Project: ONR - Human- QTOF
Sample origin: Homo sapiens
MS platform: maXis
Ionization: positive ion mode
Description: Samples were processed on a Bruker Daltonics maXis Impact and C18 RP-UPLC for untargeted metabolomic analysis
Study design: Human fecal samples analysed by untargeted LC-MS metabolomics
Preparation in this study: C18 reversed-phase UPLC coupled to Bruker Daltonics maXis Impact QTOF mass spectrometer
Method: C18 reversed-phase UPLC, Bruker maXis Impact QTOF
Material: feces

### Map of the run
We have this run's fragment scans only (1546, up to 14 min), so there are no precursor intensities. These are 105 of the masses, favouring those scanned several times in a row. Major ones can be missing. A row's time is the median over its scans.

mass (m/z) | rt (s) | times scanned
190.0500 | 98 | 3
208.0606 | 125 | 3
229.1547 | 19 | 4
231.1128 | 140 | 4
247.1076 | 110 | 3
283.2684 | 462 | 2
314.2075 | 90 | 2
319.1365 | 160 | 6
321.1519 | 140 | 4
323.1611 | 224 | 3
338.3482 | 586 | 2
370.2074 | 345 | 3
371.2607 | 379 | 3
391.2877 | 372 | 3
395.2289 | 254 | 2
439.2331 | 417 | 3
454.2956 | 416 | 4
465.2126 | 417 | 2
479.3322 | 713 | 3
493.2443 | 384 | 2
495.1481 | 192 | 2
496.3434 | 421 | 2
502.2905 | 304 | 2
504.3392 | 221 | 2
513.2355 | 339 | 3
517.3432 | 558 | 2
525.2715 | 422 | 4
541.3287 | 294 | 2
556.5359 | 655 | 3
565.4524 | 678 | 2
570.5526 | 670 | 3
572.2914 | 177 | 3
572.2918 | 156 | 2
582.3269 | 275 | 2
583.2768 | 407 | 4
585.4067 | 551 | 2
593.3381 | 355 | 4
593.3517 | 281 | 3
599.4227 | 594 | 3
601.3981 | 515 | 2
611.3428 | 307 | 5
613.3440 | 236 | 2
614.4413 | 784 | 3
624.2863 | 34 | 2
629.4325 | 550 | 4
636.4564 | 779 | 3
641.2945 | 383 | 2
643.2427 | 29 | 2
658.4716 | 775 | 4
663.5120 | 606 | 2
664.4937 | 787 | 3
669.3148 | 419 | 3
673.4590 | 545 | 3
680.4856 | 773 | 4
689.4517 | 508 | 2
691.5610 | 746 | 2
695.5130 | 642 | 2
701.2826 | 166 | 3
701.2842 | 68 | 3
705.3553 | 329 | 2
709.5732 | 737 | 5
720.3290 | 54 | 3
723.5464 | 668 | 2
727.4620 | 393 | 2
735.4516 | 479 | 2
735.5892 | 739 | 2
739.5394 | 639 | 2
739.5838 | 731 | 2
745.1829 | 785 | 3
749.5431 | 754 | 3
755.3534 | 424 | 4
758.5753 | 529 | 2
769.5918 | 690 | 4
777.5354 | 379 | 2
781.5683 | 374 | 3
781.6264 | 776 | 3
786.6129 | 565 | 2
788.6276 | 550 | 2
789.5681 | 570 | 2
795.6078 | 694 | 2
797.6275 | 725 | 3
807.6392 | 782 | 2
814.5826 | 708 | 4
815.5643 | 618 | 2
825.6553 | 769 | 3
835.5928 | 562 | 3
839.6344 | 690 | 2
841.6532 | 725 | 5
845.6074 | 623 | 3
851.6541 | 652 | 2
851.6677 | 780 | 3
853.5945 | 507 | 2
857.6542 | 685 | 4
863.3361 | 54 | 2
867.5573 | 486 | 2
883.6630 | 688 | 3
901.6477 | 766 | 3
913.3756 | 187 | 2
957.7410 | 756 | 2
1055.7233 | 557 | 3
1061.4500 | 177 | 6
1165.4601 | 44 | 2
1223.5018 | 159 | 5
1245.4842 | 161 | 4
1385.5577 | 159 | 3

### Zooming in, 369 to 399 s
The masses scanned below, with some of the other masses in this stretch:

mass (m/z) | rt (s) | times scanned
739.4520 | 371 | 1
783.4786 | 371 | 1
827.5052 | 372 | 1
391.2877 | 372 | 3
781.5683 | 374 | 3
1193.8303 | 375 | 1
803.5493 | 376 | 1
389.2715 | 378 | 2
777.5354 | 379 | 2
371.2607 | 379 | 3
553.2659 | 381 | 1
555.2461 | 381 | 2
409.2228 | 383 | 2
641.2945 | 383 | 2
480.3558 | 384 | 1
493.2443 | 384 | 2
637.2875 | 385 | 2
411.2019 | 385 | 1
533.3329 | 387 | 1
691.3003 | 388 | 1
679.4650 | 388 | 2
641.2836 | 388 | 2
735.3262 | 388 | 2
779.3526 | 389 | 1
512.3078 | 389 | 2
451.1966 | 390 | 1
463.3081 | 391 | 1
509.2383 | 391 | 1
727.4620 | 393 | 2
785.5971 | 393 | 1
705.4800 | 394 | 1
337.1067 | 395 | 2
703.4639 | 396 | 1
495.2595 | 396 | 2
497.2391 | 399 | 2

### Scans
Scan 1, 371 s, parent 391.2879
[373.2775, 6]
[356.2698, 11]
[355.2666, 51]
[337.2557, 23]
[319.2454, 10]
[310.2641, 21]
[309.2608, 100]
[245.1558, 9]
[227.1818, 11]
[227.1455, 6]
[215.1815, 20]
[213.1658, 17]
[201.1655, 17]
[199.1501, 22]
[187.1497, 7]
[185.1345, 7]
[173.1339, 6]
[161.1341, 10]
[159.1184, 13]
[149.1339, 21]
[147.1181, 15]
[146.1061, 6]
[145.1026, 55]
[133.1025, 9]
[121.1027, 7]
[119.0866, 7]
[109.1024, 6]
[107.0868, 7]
Level 2: 12-Ketolithocholic acid | C24H38O4 | [M+H]+ | CC(CCC(=O)O)C1CCC2C3CCC4CC(O)CCC4(C)C3CC(=O)C12C Isomers are not excluded. Belongs to Lipids and lipid-like molecules / Steroids and steroid derivatives.

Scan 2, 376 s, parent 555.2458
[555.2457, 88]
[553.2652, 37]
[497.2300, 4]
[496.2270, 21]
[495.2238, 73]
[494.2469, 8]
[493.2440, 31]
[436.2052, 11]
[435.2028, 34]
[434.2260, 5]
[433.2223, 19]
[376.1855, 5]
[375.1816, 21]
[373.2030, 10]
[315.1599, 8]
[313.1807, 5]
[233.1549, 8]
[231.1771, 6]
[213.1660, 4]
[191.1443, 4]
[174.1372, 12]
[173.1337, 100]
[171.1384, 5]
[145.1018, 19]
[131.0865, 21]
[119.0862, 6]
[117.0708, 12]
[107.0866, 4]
Losses from the precursor: C2H4O2 to 495.2238, C6H12O6 to 375.1816. Small ions: 117.0708 C9H9+. No confident formula. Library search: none.

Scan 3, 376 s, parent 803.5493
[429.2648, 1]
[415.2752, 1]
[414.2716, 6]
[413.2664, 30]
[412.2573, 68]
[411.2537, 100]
Comes out with scan 1, and together they fit one molecule, C24H38O4, as [M+H]+ there and [2M+Na]+ here. That would make the ion C48H76NaO8+.
Possible structures for C24H38O4 [2M+Na]+ (probability):
7alpha-hydroxy-3-oxo-5beta-cholan-24-oate, CC(CCC(=O)O)C1CCC2C3C(O)CC4CC(=O)CCC4(C)C3CCC12C: 0.27
Apocholic acid, CC(CCC(=O)O)C1CCC2=C3CCC4CC(O)CCC4(C)C3CC(O)C21C: 0.13
CC(CCC(=O)O)C1CCC2C3CC(=O)C4CC(O)CCC4(C)C3CCC12C: 0.10
3beta-Hydroxy-11-oxo-5beta-cholan-24-oic Acid, CC(CCC(=O)O)C1CCC2C3CCC4CC(O)CCC4(C)C3C(=O)CC12C: 0.04
other: 0.46

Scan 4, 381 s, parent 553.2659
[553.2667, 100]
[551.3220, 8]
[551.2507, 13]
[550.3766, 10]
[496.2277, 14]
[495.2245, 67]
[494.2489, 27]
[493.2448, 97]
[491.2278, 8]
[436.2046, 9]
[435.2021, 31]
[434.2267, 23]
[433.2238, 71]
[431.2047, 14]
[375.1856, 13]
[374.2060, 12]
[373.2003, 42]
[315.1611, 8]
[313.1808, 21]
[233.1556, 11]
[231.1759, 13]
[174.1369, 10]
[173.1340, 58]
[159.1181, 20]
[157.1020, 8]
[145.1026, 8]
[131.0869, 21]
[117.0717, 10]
Losses from the precursor: C2H4O2 to 493.2448, C6H12O6 to 373.2003. Small ions: 173.1340 C13H17+, 159.1181 C12H15+, 145.1026 C11H13+, 131.0869 C10H11+. No confident formula. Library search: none.

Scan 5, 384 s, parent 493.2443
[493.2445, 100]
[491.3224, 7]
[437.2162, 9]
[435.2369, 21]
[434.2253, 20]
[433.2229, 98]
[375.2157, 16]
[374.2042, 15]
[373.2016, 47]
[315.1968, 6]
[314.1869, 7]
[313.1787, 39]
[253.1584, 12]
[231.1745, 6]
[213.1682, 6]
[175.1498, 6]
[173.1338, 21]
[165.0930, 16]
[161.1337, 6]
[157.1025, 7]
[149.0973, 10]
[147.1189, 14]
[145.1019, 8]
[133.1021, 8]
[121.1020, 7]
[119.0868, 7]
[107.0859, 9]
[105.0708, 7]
Losses from the precursor: C2H4O2 to 433.2229, C6H12O6 to 313.1787. Small ions: 161.1337 C12H17+, 157.1025 C12H13+, 119.0868 C9H11+, 105.0708 C8H9+. No confident formula. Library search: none.

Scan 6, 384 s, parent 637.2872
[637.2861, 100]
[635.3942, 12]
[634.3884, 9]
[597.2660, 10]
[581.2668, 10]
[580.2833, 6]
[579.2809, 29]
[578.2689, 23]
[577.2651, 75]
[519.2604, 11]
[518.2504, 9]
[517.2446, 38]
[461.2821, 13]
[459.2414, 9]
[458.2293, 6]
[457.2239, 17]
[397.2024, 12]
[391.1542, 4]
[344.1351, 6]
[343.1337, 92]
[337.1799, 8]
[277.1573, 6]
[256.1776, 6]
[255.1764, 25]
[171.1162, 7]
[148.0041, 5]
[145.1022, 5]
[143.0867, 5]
Losses from the precursor: C2H4O2 to 577.2651, C6H12O6 to 457.2239. Best ion formula, uncertain: C30H46NaO13+. (p = 0.54)

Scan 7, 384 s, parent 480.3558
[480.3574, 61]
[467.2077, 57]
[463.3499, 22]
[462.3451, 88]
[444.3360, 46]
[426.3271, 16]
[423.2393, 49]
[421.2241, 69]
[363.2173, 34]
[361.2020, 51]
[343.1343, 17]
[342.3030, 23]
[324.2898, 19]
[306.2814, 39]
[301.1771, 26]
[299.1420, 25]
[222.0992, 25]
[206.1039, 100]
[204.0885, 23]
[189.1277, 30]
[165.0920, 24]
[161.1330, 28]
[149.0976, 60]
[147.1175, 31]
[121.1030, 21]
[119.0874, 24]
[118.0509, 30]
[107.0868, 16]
Losses from the precursor: H2O to 462.3451, 2 H2O to 444.3360, 3 H2O to 426.3271. Small ions: 121.1030 C9H13+, 107.0868 C8H11+. No confident formula. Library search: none.

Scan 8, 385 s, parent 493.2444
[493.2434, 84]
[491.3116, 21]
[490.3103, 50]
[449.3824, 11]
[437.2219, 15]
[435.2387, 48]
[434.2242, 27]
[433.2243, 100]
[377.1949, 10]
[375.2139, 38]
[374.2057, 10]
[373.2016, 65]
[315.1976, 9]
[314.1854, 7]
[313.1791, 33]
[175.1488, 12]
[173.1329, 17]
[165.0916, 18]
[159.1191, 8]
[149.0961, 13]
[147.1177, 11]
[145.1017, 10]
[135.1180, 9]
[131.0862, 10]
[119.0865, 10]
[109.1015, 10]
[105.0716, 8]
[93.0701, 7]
Losses from the precursor: C2H4O2 to 433.2243, C6H12O6 to 313.1791. Small ions: 135.1180 C10H15+, 119.0865 C9H11+. No confident formula. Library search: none.

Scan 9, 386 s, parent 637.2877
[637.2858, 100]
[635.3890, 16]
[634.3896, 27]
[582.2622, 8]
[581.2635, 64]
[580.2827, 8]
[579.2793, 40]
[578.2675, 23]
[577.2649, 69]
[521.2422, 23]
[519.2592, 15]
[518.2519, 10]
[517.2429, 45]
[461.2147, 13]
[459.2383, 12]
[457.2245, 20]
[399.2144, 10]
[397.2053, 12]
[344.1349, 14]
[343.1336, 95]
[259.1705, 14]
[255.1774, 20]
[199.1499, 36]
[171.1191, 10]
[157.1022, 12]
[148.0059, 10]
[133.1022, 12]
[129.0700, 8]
Losses from the precursor: C2H4O2 to 577.2649, C6H12O6 to 457.2245. Best ion formula, uncertain: C30H46NaO13+. (p = 0.54)

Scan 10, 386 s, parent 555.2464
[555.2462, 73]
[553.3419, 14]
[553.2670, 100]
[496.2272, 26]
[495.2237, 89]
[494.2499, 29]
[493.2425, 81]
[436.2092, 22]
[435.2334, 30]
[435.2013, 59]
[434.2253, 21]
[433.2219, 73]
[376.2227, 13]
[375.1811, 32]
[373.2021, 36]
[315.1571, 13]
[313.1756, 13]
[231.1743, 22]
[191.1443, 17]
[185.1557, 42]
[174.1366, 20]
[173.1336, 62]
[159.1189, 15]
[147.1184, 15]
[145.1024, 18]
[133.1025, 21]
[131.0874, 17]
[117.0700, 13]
Losses from the precursor: C2H4O2 to 495.2237, C6H12O6 to 375.1811. Best ion formula, uncertain: C27H39O12+. (p = 0.52)

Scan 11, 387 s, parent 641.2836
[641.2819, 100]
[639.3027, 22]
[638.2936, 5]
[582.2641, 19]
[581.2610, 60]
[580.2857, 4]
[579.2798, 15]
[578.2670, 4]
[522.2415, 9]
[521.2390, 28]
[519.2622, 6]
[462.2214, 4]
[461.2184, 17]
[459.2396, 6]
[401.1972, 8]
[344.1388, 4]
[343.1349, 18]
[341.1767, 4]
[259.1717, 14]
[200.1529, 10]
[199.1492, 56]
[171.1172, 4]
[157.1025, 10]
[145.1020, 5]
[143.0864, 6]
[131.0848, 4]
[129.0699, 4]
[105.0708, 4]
Losses from the precursor: C2H4O2 to 581.2610, C6H12O6 to 461.2184. Small ions: 157.1025 C12H13+, 105.0708 C8H9+. No confident formula. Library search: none.

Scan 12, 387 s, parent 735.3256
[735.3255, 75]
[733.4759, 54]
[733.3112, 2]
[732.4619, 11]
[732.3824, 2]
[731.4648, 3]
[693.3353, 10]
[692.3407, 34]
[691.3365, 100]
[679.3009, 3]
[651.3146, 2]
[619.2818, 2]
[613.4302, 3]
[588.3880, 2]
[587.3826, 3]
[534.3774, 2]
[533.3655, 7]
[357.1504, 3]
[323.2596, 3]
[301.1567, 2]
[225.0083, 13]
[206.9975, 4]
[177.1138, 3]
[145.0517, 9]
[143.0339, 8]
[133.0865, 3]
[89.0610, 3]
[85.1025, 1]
Losses from the precursor: CO2 to 691.3365. Best ion formula, uncertain: C37H44N8NaO7+. The call may need more than this one scan. (p = 0.51)

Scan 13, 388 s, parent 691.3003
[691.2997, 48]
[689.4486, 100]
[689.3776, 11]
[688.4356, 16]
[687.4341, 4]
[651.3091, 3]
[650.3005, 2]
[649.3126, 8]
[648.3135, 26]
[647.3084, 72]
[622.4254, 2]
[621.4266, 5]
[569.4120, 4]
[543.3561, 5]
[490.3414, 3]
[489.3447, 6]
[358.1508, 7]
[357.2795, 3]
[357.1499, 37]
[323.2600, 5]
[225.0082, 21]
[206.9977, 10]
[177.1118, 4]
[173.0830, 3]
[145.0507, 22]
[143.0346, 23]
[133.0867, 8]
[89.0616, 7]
Losses from the precursor: CO2 to 647.3084. Small ions: 89.0616 C4H9O2+. No confident formula. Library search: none.

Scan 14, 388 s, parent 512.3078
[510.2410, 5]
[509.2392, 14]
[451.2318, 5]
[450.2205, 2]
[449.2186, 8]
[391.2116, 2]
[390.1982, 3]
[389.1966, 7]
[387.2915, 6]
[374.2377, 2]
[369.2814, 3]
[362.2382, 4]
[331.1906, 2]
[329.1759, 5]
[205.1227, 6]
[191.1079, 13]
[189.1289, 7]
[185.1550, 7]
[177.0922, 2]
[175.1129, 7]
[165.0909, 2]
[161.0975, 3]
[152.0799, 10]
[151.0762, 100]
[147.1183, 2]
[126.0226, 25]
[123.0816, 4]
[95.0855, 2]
Likely formula C27H45NO6S ([M+H]+, ion C27H46NO6S+). (p = 0.81).
Possible structures for C27H45NO6S [M+H]+ (probability):
Cc1c(O)cc2c(c1C)OC(C)(CCCC(C)CCCC(C)CCC(=O)NCCS(=O)(=O)O)CC2 (in silico): 0.17
other: 0.83

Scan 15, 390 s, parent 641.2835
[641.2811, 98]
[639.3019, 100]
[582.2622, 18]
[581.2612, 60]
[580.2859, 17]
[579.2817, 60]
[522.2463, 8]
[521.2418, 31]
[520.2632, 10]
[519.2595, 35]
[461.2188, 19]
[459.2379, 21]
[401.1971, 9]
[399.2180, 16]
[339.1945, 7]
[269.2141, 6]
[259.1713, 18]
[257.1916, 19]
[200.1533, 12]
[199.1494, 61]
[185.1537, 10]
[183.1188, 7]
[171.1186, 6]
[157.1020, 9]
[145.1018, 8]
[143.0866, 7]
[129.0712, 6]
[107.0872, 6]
Losses from the precursor: C2H4O2 to 581.2612, C6H12O6 to 461.2188. Small ions: 143.0866 C11H11+, 129.0712 C10H9+, 107.0872 C8H11+. No confident formula. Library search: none.

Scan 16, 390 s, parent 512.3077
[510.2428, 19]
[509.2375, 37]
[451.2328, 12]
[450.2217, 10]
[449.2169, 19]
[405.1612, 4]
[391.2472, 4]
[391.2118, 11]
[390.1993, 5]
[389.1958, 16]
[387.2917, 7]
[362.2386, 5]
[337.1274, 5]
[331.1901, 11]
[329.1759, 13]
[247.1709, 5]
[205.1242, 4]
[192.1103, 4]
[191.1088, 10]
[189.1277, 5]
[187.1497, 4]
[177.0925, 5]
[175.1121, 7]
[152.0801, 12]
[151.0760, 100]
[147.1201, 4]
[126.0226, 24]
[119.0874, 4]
Likely formula C27H45NO6S ([M+H]+, ion C27H46NO6S+). A better scan would help confirm this. (p = 0.78).
Possible structures for C27H45NO6S [M+H]+ (probability):
Cc1c(O)cc2c(c1C)OC(C)(CCCC(C)CCCC(C)CCC(=O)NCCS(=O)(=O)O)CC2 (in silico): 0.12
other: 0.88

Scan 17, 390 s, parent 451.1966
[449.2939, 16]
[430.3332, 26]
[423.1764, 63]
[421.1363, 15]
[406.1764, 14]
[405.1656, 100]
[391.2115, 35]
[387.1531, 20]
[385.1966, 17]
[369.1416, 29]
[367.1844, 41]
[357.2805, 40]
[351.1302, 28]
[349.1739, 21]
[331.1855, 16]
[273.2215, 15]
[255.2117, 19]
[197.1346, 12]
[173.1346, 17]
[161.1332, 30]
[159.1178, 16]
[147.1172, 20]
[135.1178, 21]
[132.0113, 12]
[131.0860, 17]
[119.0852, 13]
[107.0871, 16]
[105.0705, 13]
Losses from the precursor: CH3NO to 406.1764. Small ions: 135.1178 C10H15+, 107.0871 C8H11+. No confident formula. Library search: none.

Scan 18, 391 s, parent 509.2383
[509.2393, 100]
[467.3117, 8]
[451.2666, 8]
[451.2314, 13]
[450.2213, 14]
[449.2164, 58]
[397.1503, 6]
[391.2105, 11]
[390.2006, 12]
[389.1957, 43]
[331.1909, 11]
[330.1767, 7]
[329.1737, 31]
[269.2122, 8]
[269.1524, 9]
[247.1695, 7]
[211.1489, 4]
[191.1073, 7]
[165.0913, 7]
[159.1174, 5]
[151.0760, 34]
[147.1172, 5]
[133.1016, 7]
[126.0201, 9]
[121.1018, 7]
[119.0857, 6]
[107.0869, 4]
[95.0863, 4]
Losses from the precursor: C2H4O2 to 449.2164, C6H12O6 to 329.1737. Small ions: 126.0201 C5H4NO3+, 107.0869 C8H11+, 95.0863 C7H11+. Candidate ion formulas, none certain: C21H37N2O12+, score 0.13. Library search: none.

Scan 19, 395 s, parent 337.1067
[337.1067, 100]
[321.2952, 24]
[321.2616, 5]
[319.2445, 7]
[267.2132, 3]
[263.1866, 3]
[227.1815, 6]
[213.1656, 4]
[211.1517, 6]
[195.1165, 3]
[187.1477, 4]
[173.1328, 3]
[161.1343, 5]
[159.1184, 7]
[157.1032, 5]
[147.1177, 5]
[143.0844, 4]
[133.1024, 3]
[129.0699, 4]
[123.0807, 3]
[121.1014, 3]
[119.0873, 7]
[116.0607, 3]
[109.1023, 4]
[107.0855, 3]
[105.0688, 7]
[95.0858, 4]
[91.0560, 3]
Ion formula C18H18NaO5+; adduct and structure open. A better scan would help confirm this.

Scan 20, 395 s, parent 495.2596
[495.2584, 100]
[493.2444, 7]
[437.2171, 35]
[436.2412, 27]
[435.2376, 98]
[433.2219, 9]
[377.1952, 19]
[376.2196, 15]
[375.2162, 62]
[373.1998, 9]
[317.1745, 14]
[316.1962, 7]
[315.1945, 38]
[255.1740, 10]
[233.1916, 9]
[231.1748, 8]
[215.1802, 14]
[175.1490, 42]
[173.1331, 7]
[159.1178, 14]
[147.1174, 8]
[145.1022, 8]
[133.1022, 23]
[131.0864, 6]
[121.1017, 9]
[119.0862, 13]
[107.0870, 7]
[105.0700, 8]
Losses from the precursor: C2H4O2 to 435.2376, C6H12O6 to 315.1945. Likely formula C24H40O9 ([M+Na]+, ion C24H40NaO9+). A better scan would help confirm this. (p = 0.85)

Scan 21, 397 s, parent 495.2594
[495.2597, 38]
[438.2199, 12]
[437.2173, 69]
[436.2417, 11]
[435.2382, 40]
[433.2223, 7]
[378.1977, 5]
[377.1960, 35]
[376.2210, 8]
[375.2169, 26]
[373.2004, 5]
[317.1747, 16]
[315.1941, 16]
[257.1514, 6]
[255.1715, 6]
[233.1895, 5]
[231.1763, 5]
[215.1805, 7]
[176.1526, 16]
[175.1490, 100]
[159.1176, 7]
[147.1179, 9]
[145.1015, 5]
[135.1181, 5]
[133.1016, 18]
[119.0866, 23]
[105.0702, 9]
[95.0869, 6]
Losses from the precursor: C2H4O2 to 435.2382, C6H12O6 to 315.1941. Likely formula C24H40O9 ([M+Na]+, ion C24H40NaO9+). (p = 0.90)

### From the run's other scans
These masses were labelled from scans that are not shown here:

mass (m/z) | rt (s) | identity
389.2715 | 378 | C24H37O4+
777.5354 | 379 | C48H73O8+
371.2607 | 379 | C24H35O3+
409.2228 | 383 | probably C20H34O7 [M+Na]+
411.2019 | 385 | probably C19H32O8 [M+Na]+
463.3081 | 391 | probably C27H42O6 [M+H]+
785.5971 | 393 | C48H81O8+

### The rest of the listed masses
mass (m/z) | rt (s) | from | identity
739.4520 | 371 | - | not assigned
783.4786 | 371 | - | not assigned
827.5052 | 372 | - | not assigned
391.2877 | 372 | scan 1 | putatively 12-Ketolithocholic acid, C24H38O4 [M+H]+
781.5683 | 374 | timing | probably [2M+H]+ of the molecule that gives 391.2877 (putatively 12-Ketolithocholic acid)
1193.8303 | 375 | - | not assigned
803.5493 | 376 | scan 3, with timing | probably [2M+Na]+ of the molecule that gives 391.2877 (putatively 12-Ketolithocholic acid)
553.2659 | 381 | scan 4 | not assigned
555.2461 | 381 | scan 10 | tentatively C27H39O12+
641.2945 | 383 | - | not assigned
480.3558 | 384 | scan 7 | not assigned
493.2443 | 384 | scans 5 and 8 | not assigned
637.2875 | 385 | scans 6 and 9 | tentatively C30H46NaO13+
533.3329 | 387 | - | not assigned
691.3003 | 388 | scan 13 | not assigned
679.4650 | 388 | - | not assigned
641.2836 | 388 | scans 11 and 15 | not assigned
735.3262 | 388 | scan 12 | tentatively C37H44N8NaO7+
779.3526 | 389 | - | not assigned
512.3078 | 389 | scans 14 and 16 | probably C27H45NO6S [M+H]+
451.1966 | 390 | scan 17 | not assigned
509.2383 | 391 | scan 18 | not assigned
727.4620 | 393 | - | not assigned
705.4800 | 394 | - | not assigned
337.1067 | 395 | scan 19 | probably C18H18NaO5+
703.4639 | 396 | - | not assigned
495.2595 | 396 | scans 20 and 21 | probably C24H40O9 [M+Na]+
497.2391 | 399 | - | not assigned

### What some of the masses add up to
- At 372 s, 3 masses probably come from one molecule, putatively 12-Ketolithocholic acid (C24H38O4): 391.2877 [M+H]+, 781.5683 [2M+H]+ and 803.5493 [2M+Na]+.